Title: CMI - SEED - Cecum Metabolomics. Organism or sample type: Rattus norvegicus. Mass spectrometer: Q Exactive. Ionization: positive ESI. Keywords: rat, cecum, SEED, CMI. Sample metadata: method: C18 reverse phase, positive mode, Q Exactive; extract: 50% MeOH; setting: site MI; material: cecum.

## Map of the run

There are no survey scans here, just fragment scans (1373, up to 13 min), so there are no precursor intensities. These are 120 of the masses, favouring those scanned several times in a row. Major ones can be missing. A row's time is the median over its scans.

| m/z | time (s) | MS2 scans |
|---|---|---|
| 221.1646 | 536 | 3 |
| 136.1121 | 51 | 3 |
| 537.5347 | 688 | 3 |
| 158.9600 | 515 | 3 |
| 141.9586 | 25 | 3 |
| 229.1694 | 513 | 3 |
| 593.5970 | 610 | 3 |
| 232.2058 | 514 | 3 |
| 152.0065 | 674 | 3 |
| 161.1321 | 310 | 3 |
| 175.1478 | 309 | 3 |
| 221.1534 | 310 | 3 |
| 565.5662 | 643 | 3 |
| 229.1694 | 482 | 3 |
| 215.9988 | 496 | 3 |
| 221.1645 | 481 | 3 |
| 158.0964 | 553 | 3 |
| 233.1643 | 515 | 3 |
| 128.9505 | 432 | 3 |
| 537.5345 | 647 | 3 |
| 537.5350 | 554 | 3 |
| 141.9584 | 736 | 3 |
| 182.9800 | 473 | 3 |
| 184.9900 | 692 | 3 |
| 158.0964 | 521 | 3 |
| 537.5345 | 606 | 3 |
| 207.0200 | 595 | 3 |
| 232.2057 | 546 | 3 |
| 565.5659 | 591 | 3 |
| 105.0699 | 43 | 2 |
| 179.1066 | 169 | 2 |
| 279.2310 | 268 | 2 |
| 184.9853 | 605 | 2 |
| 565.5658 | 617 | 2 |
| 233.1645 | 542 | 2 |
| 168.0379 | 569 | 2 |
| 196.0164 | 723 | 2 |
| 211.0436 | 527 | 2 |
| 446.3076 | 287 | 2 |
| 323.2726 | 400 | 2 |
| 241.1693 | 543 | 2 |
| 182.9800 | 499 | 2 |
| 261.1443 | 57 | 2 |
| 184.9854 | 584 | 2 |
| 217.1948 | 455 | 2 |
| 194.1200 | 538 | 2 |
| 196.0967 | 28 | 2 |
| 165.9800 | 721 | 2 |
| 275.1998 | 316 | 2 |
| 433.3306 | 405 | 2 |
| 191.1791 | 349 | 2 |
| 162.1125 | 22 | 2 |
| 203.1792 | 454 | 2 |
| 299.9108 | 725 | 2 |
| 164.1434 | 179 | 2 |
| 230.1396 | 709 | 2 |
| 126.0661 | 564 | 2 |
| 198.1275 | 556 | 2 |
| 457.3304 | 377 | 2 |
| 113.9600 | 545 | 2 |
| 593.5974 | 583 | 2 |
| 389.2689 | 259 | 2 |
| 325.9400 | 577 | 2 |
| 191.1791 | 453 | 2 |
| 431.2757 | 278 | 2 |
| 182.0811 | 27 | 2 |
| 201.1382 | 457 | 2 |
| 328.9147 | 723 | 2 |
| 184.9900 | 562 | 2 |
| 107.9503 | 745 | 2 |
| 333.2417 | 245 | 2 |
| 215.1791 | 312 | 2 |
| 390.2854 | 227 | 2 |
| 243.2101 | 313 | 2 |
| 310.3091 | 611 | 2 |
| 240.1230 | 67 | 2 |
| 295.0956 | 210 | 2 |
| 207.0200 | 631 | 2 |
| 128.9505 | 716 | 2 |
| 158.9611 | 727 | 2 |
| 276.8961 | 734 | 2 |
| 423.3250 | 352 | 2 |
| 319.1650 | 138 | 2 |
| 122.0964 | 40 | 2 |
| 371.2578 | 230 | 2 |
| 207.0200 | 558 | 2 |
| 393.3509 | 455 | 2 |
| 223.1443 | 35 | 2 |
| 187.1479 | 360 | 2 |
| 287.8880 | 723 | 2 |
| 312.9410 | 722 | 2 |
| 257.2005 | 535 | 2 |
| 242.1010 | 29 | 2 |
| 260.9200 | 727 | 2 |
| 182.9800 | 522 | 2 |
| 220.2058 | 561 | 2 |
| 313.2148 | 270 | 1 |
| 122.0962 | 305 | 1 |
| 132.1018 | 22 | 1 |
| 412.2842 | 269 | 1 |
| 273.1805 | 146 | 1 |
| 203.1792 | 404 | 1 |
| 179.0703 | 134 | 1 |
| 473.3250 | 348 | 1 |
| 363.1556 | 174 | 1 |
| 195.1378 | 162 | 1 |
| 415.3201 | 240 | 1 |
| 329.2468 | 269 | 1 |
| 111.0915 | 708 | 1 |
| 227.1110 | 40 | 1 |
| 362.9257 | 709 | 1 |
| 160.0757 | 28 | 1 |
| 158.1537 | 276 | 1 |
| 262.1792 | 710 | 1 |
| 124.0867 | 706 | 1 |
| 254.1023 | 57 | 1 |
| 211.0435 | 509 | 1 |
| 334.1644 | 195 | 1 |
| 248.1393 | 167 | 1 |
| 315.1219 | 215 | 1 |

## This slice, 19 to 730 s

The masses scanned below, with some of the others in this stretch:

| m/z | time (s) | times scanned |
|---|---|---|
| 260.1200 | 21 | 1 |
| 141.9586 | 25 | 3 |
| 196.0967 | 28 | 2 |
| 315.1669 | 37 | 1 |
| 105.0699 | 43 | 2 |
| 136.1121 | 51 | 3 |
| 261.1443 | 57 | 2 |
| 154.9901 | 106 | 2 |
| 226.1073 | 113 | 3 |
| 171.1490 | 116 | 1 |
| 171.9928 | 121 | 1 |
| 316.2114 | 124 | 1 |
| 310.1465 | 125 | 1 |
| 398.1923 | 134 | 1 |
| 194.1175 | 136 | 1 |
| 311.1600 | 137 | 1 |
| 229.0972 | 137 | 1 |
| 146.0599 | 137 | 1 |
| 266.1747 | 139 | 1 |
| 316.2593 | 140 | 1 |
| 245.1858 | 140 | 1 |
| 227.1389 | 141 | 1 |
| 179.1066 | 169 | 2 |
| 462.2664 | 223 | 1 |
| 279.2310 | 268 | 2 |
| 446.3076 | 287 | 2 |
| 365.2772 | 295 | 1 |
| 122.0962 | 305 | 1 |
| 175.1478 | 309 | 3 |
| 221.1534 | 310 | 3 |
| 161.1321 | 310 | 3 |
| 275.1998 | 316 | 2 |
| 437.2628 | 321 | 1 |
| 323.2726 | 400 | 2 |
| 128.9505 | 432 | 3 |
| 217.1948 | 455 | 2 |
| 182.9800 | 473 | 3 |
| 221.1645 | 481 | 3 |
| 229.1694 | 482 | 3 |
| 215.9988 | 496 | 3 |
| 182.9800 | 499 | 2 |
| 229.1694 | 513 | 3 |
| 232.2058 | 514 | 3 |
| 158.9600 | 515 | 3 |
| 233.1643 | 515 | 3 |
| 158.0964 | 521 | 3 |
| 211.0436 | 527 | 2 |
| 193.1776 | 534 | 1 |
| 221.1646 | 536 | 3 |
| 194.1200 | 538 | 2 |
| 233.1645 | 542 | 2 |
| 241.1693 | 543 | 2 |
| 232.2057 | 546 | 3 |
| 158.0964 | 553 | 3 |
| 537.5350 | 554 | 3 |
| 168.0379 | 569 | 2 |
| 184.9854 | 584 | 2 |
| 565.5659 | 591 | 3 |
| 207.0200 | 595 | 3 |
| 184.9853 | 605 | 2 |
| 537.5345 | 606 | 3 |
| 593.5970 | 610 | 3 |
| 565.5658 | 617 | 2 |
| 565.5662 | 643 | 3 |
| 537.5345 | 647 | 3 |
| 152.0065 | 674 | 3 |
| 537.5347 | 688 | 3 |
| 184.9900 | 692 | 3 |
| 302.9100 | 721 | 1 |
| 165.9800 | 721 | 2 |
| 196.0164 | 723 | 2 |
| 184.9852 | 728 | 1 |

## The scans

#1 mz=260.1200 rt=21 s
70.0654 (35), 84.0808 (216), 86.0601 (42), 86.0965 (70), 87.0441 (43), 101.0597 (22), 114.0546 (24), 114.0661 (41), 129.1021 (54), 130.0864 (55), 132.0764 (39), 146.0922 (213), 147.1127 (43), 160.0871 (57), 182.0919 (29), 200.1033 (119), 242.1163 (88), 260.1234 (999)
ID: Low-mass fragments fit 147.1127 C6H15N2O2+, 146.0922 C5H12N3O2+, 130.0864 C6H12NO2+, 129.1021 C6H13N2O+, 101.0597 C5H9O2+, 87.0441 C4H7O2+, 86.0601 C4H8NO+, 70.0654 C4H8N+. Possible markers: 70.0654 (proline immonium). No formula scored well. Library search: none.

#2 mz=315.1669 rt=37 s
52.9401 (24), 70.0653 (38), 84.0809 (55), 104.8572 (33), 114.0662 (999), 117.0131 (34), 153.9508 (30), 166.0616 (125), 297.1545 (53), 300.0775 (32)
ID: Ion C13H23N4O5+, likely [M+H]+ of C13H22N4O5; structure open.
Peaks: 84.0809 C5H10N+ | 114.0662 C4H8N3O+ | 166.0616 C7H8N3O2+ | 297.1545 C13H21N4O4+ loss of H2O

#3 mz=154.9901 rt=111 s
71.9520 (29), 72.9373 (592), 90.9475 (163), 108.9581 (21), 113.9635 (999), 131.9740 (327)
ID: Likely inorganic or metal-containing ion.

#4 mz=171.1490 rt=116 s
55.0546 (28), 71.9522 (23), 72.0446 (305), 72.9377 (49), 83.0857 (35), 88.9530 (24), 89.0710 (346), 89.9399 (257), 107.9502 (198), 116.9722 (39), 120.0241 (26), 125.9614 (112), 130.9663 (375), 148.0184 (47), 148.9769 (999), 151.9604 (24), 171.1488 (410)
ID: Ion formula probably C9H19N2O+. Some main peaks are unassigned, so the spectrum may be mixed.

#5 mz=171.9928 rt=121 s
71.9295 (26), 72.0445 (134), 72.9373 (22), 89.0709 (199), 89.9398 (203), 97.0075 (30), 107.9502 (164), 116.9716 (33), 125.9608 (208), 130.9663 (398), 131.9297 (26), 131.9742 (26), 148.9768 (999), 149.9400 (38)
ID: Likely inorganic or metal-containing ion.

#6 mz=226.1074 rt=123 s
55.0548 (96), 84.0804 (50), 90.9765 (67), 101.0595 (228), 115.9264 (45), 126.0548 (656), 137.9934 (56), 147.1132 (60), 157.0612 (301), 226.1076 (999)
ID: Ion formula probably C11H16NO4+.
Peaks: 55.0548 C4H7+ | 84.0804 C5H10N+ | 101.0595 C5H9O2+ | 126.0548 C6H8NO2+ | 226.1076 C11H16NO4+ precursor
Possible structures for C11H15NO4 [M+H]+ (probability): 5-(3-hydroxy-2-methyl-4-oxo-1-pyridinyl)pentanoic acid, Cc1c(O)c(=O)ccn1CCCCC(=O)O, p=0.35 | not listed, p=0.65

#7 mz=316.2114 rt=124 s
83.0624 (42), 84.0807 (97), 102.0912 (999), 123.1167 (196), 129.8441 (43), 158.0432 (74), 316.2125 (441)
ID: Ion C16H30NO5+, likely [M+H]+ of C16H29NO5; structure open.
Peaks: 84.0807 C5H10N+ | 102.0912 C5H12NO+ | 123.1167 C9H15+ | 316.2125 C16H30NO5+ precursor
Possible structures for C16H29NO5 [M+H]+ (probability): COC(=O)CCC(=O)OCCN1C(C)(C)CC(O)CC1(C)C, p=0.11 | CC1(C)CC(OC(=O)CCCC(=O)O)CC(C)(C)N1CCO (in silico), p=0.03 | COC(=O)CCC(=O)OC1CC(C)(C)N(CCO)C(C)(C)C1 (in silico), p=0.03 | not listed, p=0.83

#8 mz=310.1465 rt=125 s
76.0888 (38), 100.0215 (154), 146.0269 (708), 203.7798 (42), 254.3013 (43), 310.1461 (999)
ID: Ion formula probably C16H24NO3S+. A better scan would help confirm this.
Peaks: 100.0215 C4H6NS+ | 146.0269 C5H8NO2S+ | 310.1461 C16H24NO3S+ precursor
Possible structures for C16H23NO3S [M+H]+ (probability): CCC(C)(C)c1ccc(OCC2NC(C(=O)O)CS2)cc1, p=0.17 | Cc1ccc(C(C)(C)C)c(OCC2NC(C(=O)O)CS2)c1, p=0.04 | not listed, p=0.79

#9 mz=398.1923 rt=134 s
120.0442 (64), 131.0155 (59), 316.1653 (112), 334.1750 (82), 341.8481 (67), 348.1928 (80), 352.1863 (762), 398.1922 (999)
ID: Losses from the precursor: CH2O2 to 352.1863. Formula candidates: C18H28N3O7+, score 0.36; C21H29NNaO5+, score 0.13. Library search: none.

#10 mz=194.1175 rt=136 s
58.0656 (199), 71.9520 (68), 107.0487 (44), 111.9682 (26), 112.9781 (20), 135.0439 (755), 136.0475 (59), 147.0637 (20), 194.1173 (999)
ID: Tentatively (4-carboxyphenyl)methyl-trimethylazanium, C[N+](C)(C)Cc1ccc(C(=O)O)cc1 (C11H16NO2, [M]+).
Peaks: 58.0656 C3H8N+ | 107.0487 C7H7O+ loss of C4H9NO | 135.0439 C8H7O2+ loss of C3H9N | 194.1173 C11H16NO2+ precursor
Possible structures for C11H16NO2 [M]+ (probability): (4-carboxyphenyl)methyl-trimethylazanium, C[N+](C)(C)Cc1ccc(C(=O)O)cc1, p=0.57 | (3-carboxyphenyl)methyl-trimethylazanium, C[N+](C)(C)Cc1cccc(C(=O)O)c1, p=0.06 | not listed, p=0.37

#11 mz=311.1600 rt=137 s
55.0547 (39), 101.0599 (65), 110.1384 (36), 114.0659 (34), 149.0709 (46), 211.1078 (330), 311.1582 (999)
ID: Ion formula probably C15H23N2O5+. A better scan would help confirm this.
Peaks: 55.0547 C4H7+ | 101.0599 C5H9O2+ | 149.0709 C8H9N2O+ | 211.1078 C10H15N2O3+ | 311.1582 C15H23N2O5+ precursor

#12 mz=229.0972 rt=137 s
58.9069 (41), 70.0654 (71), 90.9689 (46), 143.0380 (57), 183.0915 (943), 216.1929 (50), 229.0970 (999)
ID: Ion C13H13N2O2+, likely [M+H]+ of C13H12N2O2; structure open.
Peaks: 70.0654 C4H8N+ | 183.0915 C12H11N2+ loss of CH2O2 | 229.0970 C13H13N2O2+ precursor

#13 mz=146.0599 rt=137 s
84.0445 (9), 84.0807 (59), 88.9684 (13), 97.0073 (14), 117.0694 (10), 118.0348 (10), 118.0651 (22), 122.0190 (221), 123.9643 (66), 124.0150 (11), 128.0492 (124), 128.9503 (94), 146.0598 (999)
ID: The ion is C9H8NO+.

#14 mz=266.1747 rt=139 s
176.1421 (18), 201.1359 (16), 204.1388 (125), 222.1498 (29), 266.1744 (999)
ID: Ion formula probably C15H24NO3+.
Peaks: 204.1388 C13H18NO+ loss of C2H6O2 | 266.1744 C15H24NO3+ precursor

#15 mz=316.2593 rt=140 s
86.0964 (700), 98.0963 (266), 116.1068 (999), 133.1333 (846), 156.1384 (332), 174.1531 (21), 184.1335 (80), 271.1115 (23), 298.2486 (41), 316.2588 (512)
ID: Formula candidates: C16H34N3O3+, score 0.88. Top candidate: [M+H]+ of C16H33N3O3. If C16H34N3O3+: assigned ions: 298.2486 C16H32N3O2+, 184.1335 C10H18NO2+, 156.1384 C9H18NO+, 133.1333 C6H17N2O+, 116.1068 C6H14NO+, 98.0963 C6H12N+, 86.0964 C5H12N+. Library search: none.

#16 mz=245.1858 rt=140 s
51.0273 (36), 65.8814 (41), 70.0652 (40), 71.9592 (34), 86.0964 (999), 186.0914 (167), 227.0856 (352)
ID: Ion C12H25N2O3+, likely [M+H]+ of C12H24N2O3; structure open.
Peaks: 86.0964 C5H12N+
Possible structures for C12H24N2O3 [M+H]+ (probability): H-Leu-Ile-OH, CCC(C)C(NC(=O)C(N)CC(C)C)C(=O)O, p=0.17 | Leucylleucine, CC(C)CC(N)C(=O)NC(CC(C)C)C(=O)O, p=0.06 | not listed, p=0.77

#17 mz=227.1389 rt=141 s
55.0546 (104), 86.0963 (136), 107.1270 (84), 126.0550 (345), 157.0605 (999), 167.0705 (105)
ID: Tentatively pentobarbital, CCCC(C)C1(CC)C(=O)NC(=O)NC1=O (C11H18N2O3, [M+H]+). A better scan would help confirm this.
Peaks: 55.0546 C4H7+ | 86.0963 C5H12N+ | 126.0550 C6H8NO2+ | 157.0605 C6H9N2O3+ loss of C5H10 | 167.0705 C9H11O3+ loss of C2H8N2
Possible structures for C11H18N2O3 [M+H]+ (probability): pentobarbital, CCCC(C)C1(CC)C(=O)NC(=O)NC1=O, p=0.52 | Amobarbital, CCC1(CCC(C)C)C(=O)N=C(O)NC1=O, p=0.11 | 5-ethyl-5-pentan-3-yl-1,3-diazinane-2,4,6-trione, CCC(CC)C1(CC)C(=O)NC(=O)NC1=O, p=0.06 | not listed, p=0.31

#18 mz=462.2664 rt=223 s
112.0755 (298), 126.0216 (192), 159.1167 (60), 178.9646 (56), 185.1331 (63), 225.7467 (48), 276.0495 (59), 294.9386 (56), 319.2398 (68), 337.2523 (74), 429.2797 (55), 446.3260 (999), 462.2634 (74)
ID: Ion formula probably C26H40NO4S+. A better scan would help confirm this. Some main peaks are unassigned, so the spectrum may be mixed.

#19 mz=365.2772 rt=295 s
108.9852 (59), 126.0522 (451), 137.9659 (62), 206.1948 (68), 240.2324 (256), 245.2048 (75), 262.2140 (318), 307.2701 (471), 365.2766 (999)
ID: The ion is C19H38N2NaO3+.
Peaks: 126.0522 C4H9NNaO2+ | 240.2324 C15H30NO+ | 262.2140 C15H29NNaO+ | 365.2766 C19H38N2NaO3+ precursor

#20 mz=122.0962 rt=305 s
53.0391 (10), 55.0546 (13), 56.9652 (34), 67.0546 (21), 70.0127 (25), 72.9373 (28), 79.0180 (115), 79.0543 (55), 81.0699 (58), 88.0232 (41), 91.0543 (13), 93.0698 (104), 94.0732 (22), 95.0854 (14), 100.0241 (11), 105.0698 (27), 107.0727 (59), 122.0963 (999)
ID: The ion is C8H12N+.
Peaks: 53.0391 C4H5+ loss of C4H7N | 55.0546 C4H7+ loss of C4H5N | 67.0546 C5H7+ loss of C3H5N | 79.0543 C6H7+ loss of C2H5N | 81.0699 C6H9+ loss of C2H3N | 91.0543 C7H7+ loss of CH5N | 93.0698 C7H9+ loss of CH3N | 95.0854 C7H11+ loss of HCN | 105.0698 C8H9+ loss of NH3 | 107.0727 C7H9N+• | 122.0963 C8H12N+ precursor

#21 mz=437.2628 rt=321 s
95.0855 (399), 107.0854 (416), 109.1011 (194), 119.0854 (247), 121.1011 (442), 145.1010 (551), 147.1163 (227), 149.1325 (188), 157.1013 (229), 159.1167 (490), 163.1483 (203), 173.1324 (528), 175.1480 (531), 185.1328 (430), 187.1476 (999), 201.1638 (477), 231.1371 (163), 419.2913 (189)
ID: Low-mass fragments fit 173.1324 C13H17+, 163.1483 C12H19+, 159.1167 C12H15+, 157.1013 C12H13+, 149.1325 C11H17+, 147.1163 C11H15+, 145.1010 C11H13+, 121.1011 C9H13+, 119.0854 C9H11+, 109.1011 C8H13+, 107.0854 C8H11+, 95.0855 C7H11+. Formula candidates: C23H37N2O6+, score 0.19. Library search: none.

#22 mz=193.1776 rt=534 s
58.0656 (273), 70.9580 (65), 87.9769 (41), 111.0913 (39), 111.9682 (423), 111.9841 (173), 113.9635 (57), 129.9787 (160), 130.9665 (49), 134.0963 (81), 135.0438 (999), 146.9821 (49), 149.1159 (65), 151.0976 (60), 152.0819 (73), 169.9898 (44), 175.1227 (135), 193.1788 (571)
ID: Ion formula probably C13H22N+. What was isolated is the M+1 isotope of that ion.

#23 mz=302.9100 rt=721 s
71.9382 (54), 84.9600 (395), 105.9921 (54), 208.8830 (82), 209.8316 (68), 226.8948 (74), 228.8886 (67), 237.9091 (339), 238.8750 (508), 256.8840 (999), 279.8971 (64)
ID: Likely inorganic or metal-containing ion.

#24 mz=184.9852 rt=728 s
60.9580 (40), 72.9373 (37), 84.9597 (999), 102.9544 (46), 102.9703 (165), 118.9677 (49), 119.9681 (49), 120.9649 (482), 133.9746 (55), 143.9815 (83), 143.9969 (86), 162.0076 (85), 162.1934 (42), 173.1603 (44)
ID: Likely inorganic or metal-containing ion.

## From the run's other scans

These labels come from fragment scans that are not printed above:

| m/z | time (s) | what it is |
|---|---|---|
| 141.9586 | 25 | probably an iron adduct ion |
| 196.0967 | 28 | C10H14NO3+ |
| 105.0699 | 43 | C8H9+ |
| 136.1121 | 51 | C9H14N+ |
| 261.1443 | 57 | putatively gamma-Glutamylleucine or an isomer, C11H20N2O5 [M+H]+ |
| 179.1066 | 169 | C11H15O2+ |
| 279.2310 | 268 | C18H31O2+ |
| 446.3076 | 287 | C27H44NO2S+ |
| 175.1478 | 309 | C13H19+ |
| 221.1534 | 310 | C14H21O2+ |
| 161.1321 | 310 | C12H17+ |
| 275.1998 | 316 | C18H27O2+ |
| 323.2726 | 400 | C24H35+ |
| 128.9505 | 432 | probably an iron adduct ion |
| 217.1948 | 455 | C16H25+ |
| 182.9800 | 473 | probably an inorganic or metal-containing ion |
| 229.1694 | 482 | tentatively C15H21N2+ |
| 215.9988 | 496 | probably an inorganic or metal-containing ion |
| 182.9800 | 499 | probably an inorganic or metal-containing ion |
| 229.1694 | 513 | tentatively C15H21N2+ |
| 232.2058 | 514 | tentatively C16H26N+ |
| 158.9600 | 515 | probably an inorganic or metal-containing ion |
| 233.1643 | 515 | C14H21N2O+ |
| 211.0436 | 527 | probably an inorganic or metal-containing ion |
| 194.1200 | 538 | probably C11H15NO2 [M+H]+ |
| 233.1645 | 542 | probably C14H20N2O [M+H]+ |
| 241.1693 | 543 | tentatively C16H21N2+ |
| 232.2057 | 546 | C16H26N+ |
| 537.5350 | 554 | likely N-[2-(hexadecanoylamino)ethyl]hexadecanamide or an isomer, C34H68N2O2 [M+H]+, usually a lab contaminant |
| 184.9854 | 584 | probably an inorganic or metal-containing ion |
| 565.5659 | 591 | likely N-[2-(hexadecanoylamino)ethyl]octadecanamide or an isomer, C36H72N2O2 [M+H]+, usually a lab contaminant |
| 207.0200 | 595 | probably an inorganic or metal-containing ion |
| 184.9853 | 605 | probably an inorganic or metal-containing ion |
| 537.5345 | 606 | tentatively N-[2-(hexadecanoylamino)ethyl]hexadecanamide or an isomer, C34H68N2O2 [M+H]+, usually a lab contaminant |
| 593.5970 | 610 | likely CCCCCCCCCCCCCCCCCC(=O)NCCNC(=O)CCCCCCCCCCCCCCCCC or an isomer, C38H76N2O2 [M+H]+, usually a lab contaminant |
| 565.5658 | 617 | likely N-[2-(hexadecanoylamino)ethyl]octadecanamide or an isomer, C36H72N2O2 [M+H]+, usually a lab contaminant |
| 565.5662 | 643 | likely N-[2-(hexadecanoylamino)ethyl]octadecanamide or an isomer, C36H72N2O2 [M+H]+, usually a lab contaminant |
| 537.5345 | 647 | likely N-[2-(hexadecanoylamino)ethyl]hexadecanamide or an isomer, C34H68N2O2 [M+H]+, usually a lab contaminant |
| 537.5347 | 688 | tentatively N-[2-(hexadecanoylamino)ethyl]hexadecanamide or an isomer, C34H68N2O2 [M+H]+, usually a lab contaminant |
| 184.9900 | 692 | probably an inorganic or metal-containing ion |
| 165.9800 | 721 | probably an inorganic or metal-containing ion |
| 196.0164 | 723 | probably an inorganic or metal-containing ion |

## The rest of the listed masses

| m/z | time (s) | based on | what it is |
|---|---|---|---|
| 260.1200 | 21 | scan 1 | no label |
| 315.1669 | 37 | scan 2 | probably C13H22N4O5 [M+H]+ |
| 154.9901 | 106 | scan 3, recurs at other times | probably an inorganic or metal-containing ion (perhaps background, or a peak's tail) |
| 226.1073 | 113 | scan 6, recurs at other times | tentatively C11H16NO4+ (perhaps background, or a peak's tail) |
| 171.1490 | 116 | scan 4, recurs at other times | tentatively C9H19N2O+ (the spectrum may be mixed) (perhaps background, or a peak's tail) |
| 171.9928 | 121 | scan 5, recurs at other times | probably an inorganic or metal-containing ion (perhaps background, or a peak's tail) |
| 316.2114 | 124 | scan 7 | probably C16H29NO5 [M+H]+ |
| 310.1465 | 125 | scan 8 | tentatively C16H24NO3S+ |
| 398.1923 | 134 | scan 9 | no label |
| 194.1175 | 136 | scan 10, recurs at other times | tentatively (4-carboxyphenyl)methyl-trimethylazanium, C11H16NO2 [M]+, usually a lab contaminant (perhaps background, or a peak's tail) |
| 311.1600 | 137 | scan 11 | tentatively C15H23N2O5+ |
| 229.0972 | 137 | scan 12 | probably C13H12N2O2 [M+H]+ |
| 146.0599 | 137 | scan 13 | probably C9H8NO+ |
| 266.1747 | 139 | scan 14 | tentatively C15H24NO3+ |
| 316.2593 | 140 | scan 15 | no label |
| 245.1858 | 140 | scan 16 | probably C12H24N2O3 [M+H]+ |
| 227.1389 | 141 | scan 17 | tentatively pentobarbital, C11H18N2O3 [M+H]+ |
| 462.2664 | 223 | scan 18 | tentatively C26H40NO4S+ (the spectrum may be mixed) |
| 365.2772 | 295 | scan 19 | C19H38N2NaO3+ |
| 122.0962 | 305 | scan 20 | C8H12N+ |
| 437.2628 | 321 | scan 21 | no label |
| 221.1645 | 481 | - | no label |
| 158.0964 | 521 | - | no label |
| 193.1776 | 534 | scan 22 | perhaps an isotope peak of C13H22N+ |
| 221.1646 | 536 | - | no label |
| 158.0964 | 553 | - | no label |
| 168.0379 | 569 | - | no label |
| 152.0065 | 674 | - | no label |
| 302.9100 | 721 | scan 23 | probably an inorganic or metal-containing ion |
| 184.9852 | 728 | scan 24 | probably an inorganic or metal-containing ion |